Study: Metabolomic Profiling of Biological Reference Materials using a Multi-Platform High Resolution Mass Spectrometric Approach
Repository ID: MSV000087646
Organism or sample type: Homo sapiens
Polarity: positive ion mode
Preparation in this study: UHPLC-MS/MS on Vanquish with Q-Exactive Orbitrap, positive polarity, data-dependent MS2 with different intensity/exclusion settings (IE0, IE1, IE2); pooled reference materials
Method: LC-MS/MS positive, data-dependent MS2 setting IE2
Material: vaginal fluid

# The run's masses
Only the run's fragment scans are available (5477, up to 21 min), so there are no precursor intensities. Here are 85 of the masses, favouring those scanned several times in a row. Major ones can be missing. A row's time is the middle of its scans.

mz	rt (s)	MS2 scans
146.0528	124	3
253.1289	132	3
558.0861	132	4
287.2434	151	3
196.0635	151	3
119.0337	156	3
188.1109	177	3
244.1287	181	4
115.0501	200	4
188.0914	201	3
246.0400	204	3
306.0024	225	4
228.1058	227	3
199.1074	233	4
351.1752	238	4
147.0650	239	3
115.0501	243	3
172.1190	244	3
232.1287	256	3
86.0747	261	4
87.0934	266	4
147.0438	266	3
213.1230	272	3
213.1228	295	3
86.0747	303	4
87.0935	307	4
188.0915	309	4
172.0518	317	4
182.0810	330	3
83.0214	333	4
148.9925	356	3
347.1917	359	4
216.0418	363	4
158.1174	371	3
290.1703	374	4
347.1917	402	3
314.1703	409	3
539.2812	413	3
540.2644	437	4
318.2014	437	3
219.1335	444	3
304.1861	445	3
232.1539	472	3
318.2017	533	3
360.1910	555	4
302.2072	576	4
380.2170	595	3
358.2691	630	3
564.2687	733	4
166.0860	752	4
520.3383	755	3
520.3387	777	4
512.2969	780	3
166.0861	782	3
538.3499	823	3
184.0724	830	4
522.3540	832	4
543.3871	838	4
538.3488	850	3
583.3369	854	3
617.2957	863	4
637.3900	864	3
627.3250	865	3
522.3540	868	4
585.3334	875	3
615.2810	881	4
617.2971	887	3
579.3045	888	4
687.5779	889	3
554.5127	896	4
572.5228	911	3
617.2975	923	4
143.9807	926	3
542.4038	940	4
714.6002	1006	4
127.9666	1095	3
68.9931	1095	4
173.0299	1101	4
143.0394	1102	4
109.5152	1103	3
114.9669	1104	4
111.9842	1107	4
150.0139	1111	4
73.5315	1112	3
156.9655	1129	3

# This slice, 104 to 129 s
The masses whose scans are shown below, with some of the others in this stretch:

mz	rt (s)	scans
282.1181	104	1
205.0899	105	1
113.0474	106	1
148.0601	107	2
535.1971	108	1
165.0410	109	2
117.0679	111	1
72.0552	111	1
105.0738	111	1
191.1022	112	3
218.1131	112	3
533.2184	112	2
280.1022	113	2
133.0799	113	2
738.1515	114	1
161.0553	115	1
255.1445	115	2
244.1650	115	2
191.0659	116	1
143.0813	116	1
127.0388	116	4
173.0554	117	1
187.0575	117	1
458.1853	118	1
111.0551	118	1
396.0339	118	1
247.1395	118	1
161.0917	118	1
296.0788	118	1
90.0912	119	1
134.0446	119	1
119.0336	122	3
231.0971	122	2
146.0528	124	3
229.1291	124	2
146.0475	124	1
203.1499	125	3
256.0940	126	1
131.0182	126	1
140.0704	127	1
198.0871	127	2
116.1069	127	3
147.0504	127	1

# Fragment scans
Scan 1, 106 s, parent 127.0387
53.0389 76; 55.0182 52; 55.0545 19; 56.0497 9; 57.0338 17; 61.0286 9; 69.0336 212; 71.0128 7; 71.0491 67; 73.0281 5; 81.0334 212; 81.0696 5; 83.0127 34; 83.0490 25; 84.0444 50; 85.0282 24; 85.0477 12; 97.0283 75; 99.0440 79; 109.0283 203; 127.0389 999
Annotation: Ion formula C6H7O3+; adduct and structure open. Confidence 1.00.
Annotated peaks:
  53.0389 = C4H5+
  55.0182 = C3H3O+
  55.0545 = C4H7+
  57.0338 = C3H5O+
  61.0286 = C2H5O2+
  69.0336 = C4H5O+
  71.0491 = C4H7O+
  81.0334 = C5H5O+
  83.0127 = C4H3O2+
  83.0490 = C5H7O+
  85.0282 = C4H5O2+
  97.0283 = C5H5O2+
  99.0440 = C5H7O2+
  109.0283 = C6H5O2+
  127.0389 = precursor

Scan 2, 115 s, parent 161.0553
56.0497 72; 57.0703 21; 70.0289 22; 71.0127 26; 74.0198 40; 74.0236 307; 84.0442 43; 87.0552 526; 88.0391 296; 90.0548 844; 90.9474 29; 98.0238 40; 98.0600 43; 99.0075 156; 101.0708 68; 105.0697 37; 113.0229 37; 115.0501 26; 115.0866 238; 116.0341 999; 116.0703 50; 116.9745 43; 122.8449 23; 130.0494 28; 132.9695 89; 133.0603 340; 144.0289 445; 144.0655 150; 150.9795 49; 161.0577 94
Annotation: C5H9N2O4+; most likely C5H8N2O4 as [M+H]+. No structure assigned. Confidence 0.89.
Annotated peaks:
  56.0497 = C3H6N+
  74.0236 = C2H4NO2+
  84.0442 = C4H6NO+
  87.0552 = C3H7N2O+
  88.0391 = C3H6NO2+
  90.0548 = C3H8NO2+
  99.0075 = C4H3O3+
  116.0341 = C4H6NO3+
  133.0603 = C4H9N2O3+
  144.0289 = C5H6NO4+
Structure candidates for C5H8N2O4 [M+H]+, most likely first:
  4-amino-2-formamido-4-oxobutanoic acid, NC(=O)CC(NC=O)C(=O)O: 44%
  2-amino-4-formamido-4-oxobutanoic acid, NC(CC(=O)NC=O)C(=O)O: 4%
  something else: 52%

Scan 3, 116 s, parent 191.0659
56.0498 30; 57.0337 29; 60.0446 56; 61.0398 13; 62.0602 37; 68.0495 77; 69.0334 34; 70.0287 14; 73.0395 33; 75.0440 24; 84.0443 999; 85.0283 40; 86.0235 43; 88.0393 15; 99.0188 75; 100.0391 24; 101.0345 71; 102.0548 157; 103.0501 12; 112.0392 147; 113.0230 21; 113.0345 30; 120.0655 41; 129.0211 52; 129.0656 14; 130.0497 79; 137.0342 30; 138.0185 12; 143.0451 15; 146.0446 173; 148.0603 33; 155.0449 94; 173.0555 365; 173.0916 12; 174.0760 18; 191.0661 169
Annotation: Tentatively 5-[(1S,2R)-1,2,3-trihydroxypropyl]imidazolidine-2,4-dione, O=C1NC(=O)C(C(O)C(O)CO)N1 or a related isomer (C6H10N2O5, [M+H]+). Confidence 0.50.
Annotated peaks:
  60.0446 = C2H6NO+
  68.0495 = C4H6N+
  84.0443 = C4H6NO+
  85.0283 = C4H5O2+
  86.0235 = C3H4NO2+
  99.0188 = C3H3N2O2+
  101.0345 = C3H5N2O2+
  102.0548 = C4H8NO2+
  112.0392 = C5H6NO2+
  120.0655 = C4H10NO3+
  130.0497 = C5H8NO3+
  146.0446 = C5H8NO4+
  155.0449 = C6H7N2O3+
  173.0555 = C6H9N2O4+
  191.0661 = precursor
Structure candidates for C6H10N2O5 [M+H]+, most likely first:
  5-[(1S,2R)-1,2,3-trihydroxypropyl]imidazolidine-2,4-dione, O=C1NC(=O)C(C(O)C(O)CO)N1: 26%
  something else: 74%

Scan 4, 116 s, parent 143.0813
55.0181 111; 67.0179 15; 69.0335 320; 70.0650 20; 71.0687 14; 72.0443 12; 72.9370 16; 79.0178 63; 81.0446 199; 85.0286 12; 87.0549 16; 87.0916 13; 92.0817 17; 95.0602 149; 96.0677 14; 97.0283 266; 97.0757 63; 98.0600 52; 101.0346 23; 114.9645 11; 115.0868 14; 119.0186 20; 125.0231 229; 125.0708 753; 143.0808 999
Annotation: C6H11N2O2+; most likely C6H10N2O2 as [M+H]+. No structure assigned. Confidence 0.81.
Annotated peaks:
  55.0181 = C3H3O+
  69.0335 = C4H5O+
  79.0178 = C5H3O+
  81.0446 = C4H5N2+
  95.0602 = C5H7N2+
  97.0283 = C5H5O2+
  97.0757 = C5H9N2+
  98.0600 = C5H8NO+
  125.0708 = C6H9N2O+
  143.0808 = precursor

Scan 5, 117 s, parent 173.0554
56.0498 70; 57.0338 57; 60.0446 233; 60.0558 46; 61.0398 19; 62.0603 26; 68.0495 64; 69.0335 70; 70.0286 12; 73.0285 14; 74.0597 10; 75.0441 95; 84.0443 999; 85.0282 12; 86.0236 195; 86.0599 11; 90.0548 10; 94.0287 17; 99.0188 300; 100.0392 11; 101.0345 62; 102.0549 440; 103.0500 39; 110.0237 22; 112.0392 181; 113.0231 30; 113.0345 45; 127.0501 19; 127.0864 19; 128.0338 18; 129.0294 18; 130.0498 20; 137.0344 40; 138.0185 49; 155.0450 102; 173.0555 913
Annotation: Appears at about the same time as scan 3, and the two masses fit one molecule, C6H10N2O5, as [M+H]+ there and [M+H-H2O]+ here. The ion is then C6H9N2O4+.
Annotated peaks:
  56.0498 = C3H6N+
  57.0338 = C3H5O+
  60.0446 = C2H6NO+
  68.0495 = C4H6N+
  69.0335 = C4H5O+
  75.0441 = C3H7O2+
  84.0443 = C4H6NO+
  86.0236 = C3H4NO2+
  99.0188 = C3H3N2O2+
  101.0345 = C3H5N2O2+
  102.0549 = C4H8NO2+
  112.0392 = C5H6NO2+
  113.0345 = C4H5N2O2+
  138.0185 = C6H4NO3+
  155.0450 = C6H7N2O3+
  173.0555 = precursor

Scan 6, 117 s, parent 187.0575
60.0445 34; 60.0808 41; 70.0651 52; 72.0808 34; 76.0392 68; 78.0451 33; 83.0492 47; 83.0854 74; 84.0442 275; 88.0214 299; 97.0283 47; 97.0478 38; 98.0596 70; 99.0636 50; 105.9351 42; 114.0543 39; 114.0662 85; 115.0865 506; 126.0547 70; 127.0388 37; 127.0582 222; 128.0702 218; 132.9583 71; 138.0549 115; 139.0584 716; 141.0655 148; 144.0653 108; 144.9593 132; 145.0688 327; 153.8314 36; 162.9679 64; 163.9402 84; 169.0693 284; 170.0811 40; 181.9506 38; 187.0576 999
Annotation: Ion formula probably C6H12NaO5+. Another ion of the same compound would help confirm this.

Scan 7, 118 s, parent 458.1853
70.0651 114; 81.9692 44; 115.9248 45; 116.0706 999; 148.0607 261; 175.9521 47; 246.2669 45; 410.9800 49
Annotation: Ion formula probably C17H32NO13+. Confidence 0.63.
Annotated peaks:
  70.0651 = C4H8N+
  116.0706 = C5H10NO2+
  148.0607 = C5H10NO4+
Structure candidates for C17H31NO13 [M+H]+, most likely first:
  CC(C)(OCC1OC(OC2OC(CO)C(O)C(O)C2O)C(O)C(O)C1O)C(N)C(=O)O: 42%
  something else: 58%

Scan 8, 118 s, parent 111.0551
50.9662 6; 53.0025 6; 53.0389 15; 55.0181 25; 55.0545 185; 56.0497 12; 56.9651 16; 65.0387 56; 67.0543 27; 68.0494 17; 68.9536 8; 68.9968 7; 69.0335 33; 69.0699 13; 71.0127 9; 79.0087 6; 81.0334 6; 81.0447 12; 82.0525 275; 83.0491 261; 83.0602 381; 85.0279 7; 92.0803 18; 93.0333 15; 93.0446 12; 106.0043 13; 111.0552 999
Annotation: Likely Imidazole-4-acetaldehyde, O=CCc1c[nH]cn1 (C5H6N2O, [M+H]+). Confidence 0.71.
Annotated peaks:
  53.0389 = C4H5+
  55.0181 = C3H3O+
  55.0545 = C4H7+
  68.0494 = C4H6N+
  69.0335 = C4H5O+
  83.0602 = C4H7N2+
  111.0552 = precursor
Structure candidates for C5H6N2O [M+H]+, most likely first:
  Imidazole-4-acetaldehyde, O=CCc1c[nH]cn1: 71%
  1,2-dihydropyrazine-2-carbaldehyde, O=CC1C=NC=CN1: 4%
  something else: 25%

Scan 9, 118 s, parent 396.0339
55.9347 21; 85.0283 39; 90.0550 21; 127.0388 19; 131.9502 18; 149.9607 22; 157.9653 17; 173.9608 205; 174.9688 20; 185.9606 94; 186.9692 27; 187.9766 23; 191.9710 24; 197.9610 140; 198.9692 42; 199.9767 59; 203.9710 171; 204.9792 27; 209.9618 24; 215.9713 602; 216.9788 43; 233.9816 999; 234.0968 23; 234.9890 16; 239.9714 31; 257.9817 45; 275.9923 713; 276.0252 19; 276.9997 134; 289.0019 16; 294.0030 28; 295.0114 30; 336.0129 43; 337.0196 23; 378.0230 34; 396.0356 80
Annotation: Reads as inorganic or metal-containing ion. Confidence 0.80.

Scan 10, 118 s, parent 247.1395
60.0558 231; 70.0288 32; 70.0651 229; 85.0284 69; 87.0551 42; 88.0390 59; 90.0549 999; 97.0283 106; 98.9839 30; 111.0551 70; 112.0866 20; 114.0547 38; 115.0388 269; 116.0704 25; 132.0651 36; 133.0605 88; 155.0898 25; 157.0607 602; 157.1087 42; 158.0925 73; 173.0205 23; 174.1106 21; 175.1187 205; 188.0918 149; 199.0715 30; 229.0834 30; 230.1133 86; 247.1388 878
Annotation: C9H19N4O4+; most likely C9H18N4O4 as [M+H]+. No structure assigned. Confidence 0.70.
Annotated peaks:
  70.0651 = C4H8N+
  85.0284 = C4H5O2+
  87.0551 = C3H7N2O+
  88.0390 = C3H6NO2+
  90.0549 = C3H8NO2+
  97.0283 = C5H5O2+
  111.0551 = C5H7N2O+
  115.0388 = C5H7O3+
  133.0605 = C4H9N2O3+
  157.0607 = C6H9N2O3+
  157.1087 = C6H13N4O+
  158.0925 = C6H12N3O2+
  175.1187 = C6H15N4O2+
  188.0918 = C8H14NO4+
  230.1133 = C9H16N3O4+
  247.1388 = precursor
Structure candidates for C9H18N4O4 [M+H]+, most likely first:
  Octopine, CC(NC(CCCNC(=N)N)C(=O)O)C(=O)O: 6%
  N-omega-carboxyethyl-arginine, CC(NC(N)=NCCCC(N)C(=O)O)C(=O)O: 4%
  something else: 90%

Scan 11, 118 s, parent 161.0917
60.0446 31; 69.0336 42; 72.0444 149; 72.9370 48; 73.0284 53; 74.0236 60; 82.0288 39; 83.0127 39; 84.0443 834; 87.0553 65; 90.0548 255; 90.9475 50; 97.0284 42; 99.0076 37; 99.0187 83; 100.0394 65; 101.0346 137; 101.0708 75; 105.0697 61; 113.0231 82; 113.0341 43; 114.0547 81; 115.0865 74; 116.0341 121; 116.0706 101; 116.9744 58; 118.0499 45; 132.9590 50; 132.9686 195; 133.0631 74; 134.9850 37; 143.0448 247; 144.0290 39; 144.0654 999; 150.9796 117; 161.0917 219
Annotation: C6H13N2O3+; most likely C6H12N2O3 as [M+H]+. No structure assigned. Confidence 0.87.
Annotated peaks:
  69.0336 = C4H5O+
  72.0444 = C3H6NO+
  73.0284 = C3H5O2+
  74.0236 = C2H4NO2+
  84.0443 = C4H6NO+
  87.0553 = C3H7N2O+
  90.0548 = C3H8NO2+
  97.0284 = C5H5O2+
  99.0187 = C3H3N2O2+
  100.0394 = C4H6NO2+
  101.0346 = C3H5N2O2+
  101.0708 = C4H9N2O+
  113.0341 = C4H5N2O2+
  114.0547 = C5H8NO2+
  115.0865 = C5H11N2O+
  116.0341 = C4H6NO3+
  116.0706 = C5H10NO2+
  118.0499 = C4H8NO3+
  144.0654 = C6H10NO3+
  161.0917 = precursor

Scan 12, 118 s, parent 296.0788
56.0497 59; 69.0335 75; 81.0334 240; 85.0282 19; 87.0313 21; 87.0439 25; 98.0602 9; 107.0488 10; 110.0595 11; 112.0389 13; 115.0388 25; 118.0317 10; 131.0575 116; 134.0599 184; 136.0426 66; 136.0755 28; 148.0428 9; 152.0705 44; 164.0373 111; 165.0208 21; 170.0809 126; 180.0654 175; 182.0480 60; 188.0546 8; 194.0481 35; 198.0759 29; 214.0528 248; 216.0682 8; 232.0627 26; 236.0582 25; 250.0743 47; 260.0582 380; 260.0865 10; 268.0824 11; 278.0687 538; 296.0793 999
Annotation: Ion formula probably C10H18NO7S+. Another ion of the same compound would help confirm this. Confidence 0.59.
Annotated peaks:
  56.0497 = C3H6N+
  69.0335 = C4H5O+
  81.0334 = C5H5O+
  87.0439 = C4H7O2+
  115.0388 = C5H7O3+
  134.0599 = C8H8NO+
  136.0426 = C4H10NO2S+
  136.0755 = C8H10NO+
  152.0705 = C8H10NO2+
  164.0373 = C5H10NO3S+
  170.0809 = C8H12NO3+
  180.0654 = C9H10NO3+
  182.0480 = C5H12NO4S+
  194.0481 = C6H12NO4S+
  198.0759 = C9H12NO4+
  214.0528 = C9H12NO3S+
  232.0627 = C9H14NO4S+
  236.0582 = C8H14NO5S+
  250.0743 = C9H16NO5S+
  260.0582 = C10H14NO5S+
  278.0687 = C10H16NO6S+
  296.0793 = precursor

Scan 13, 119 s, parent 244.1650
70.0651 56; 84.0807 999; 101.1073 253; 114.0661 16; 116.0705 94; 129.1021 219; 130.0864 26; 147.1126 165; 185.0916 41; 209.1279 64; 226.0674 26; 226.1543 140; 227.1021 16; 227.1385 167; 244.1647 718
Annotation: Formula C11H21N3O3, ion [M+H]+. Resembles Lysylproline (NCCCCC(N)C(=O)N1CCCC1C(=O)O) but not peak for peak; possibly an isomer.
Annotated peaks:
  70.0651 = C4H8N+
  84.0807 = C5H10N+
  101.1073 = C5H13N2+
  116.0705 = C5H10NO2+
  129.1021 = C6H13N2O+
  130.0864 = C6H12NO2+
  147.1126 = C6H15N2O2+
  209.1279 = C11H17N2O2+
  226.1543 = C11H20N3O2+
  227.1385 = C11H19N2O3+
  244.1647 = precursor

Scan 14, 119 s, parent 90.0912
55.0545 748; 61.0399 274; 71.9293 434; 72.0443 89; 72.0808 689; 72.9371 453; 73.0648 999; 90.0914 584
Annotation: C4H12NO+; most likely C4H11NO as [M+H]+. No structure assigned. Confidence 0.90.
Annotated peaks:
  55.0545 = C4H7+
  72.0808 = C4H10N+
  73.0648 = C4H9O+
  90.0914 = precursor
Structure candidates for C4H11NO [M+H]+, most likely first:
  4-Amino-1-butanol, NCCCCO: 24%
  2-Amino-2-methylpropan-1-ol, CC(C)(N)CO: 4%
  something else: 72%

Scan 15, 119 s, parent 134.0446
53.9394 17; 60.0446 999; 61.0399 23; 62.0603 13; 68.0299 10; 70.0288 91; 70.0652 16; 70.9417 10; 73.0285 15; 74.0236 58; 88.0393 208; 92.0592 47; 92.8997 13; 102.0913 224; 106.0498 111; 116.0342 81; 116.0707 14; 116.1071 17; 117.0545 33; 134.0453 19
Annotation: C4H8NO4+; most likely C4H7NO4 as [M+H]+. No structure assigned. Confidence 0.96.
Annotated peaks:
  60.0446 = C2H6NO+
  70.0288 = C3H4NO+
  74.0236 = C2H4NO2+
  88.0393 = C3H6NO2+
  106.0498 = C3H8NO3+
  116.0342 = C4H6NO3+
  134.0453 = precursor
Structure candidates for C4H7NO4 [M+H]+, most likely first:
  2-formamido-3-hydroxypropanoic acid, O=CNC(CO)C(=O)O (in silico): 7%
  2-amino-3-formyloxypropanoic acid, NC(COC=O)C(=O)O: 6%
  3-amino-4-hydroxy-2-oxobutanoic acid, NC(CO)C(=O)C(=O)O: 5%
  something else: 82%

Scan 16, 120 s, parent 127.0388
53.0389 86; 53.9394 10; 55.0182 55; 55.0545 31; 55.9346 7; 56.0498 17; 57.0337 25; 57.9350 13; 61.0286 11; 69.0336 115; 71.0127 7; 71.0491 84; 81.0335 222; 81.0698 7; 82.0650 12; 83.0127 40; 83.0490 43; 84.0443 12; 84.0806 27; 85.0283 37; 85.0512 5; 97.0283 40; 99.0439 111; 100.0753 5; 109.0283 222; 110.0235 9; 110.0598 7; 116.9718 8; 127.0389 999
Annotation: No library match. No confident formula. Neutral losses: H2O to 109.0283, CO to 99.0439, CH2O2 to 81.0335, C2H2O3 to 53.0389. Fragments with one fitting formula: 109.0283 C6H5O2+, 99.0439 C5H7O2+, 97.0283 C5H5O2+, 85.0283 C4H5O2+, 83.0490 C5H7O+, 83.0127 C4H3O2+, 81.0335 C5H5O+, 71.0491 C4H7O+, 69.0336 C4H5O+, 57.0337 C3H5O+, 55.0545 C4H7+, 55.0182 C3H3O+, 53.0389 C4H5+.

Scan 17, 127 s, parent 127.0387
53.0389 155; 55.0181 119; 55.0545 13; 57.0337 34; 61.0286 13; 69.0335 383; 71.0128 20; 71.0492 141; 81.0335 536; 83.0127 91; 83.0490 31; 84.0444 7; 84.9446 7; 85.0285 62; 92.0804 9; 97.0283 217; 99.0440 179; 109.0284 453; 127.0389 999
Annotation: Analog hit: Monomethyl glutaric acid | COC(=O)CCCC(=O)O | [M+H-H2O]+ | delta -2.0157 | -H2. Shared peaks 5, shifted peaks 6. That gives C6H7O3+. Treat the relationship as a lead only.
Annotated peaks:
  53.0389 = C4H5+
  55.0181 = C3H3O+
  55.0545 = C4H7+
  57.0337 = C3H5O+
  61.0286 = C2H5O2+
  69.0335 = C4H5O+
  71.0128 = C3H3O2+
  71.0492 = C4H7O+
  81.0335 = C5H5O+
  83.0127 = C4H3O2+
  83.0490 = C5H7O+
  85.0285 = C4H5O2+
  97.0283 = C5H5O2+
  99.0440 = C5H7O2+
  109.0284 = C6H5O2+
  127.0389 = precursor

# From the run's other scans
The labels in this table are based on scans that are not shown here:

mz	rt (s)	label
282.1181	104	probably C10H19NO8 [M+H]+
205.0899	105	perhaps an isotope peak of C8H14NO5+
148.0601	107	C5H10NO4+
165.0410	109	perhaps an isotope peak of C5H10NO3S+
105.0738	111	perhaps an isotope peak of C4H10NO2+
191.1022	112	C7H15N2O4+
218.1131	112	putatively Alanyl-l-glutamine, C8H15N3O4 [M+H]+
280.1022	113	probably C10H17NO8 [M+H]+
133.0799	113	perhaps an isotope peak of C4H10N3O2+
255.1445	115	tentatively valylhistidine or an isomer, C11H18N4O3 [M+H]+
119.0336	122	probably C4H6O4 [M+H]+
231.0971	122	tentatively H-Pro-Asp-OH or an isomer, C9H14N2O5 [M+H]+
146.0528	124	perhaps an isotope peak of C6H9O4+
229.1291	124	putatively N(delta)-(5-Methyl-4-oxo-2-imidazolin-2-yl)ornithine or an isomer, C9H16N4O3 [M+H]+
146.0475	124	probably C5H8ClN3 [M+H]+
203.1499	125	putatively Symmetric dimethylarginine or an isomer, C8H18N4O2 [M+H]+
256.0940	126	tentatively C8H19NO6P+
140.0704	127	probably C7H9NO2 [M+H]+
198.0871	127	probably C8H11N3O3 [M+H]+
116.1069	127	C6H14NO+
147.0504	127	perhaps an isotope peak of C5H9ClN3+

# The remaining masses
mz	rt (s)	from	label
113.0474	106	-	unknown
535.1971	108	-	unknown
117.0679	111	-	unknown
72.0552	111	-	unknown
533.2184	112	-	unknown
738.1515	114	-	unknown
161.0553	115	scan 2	probably C5H8N2O4 [M+H]+
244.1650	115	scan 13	tentatively Lysylproline or an isomer, C11H21N3O3 [M+H]+
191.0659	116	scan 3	tentatively 5-[(1S,2R)-1,2,3-trihydroxypropyl]imidazolidine-2,4-dione or an isomer, C6H10N2O5 [M+H]+
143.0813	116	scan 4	probably C6H10N2O2 [M+H]+
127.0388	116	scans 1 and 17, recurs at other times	C6H7O3+ (perhaps background, or a peak's tail)
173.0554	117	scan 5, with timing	probably [M+H-H2O]+ of the molecule that gives 191.0659 (C6H10N2O5)
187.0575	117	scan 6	tentatively C6H12NaO5+
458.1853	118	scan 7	tentatively C17H32NO13+
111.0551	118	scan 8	likely Imidazole-4-acetaldehyde, C5H6N2O [M+H]+
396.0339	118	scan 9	probably an inorganic or metal-containing ion
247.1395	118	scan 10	probably C9H18N4O4 [M+H]+
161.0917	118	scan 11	probably C6H12N2O3 [M+H]+
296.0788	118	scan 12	tentatively C10H18NO7S+
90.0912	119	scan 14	probably C4H11NO [M+H]+
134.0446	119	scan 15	probably C4H7NO4 [M+H]+
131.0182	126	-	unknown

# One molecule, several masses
- At 116 s, 2 masses probably come from one molecule, tentatively 5-[(1S,2R)-1,2,3-trihydroxypropyl]imidazolidine-2,4-dione or an isomer (C6H10N2O5): 191.0659 [M+H]+ and 173.0554 [M+H-H2O]+.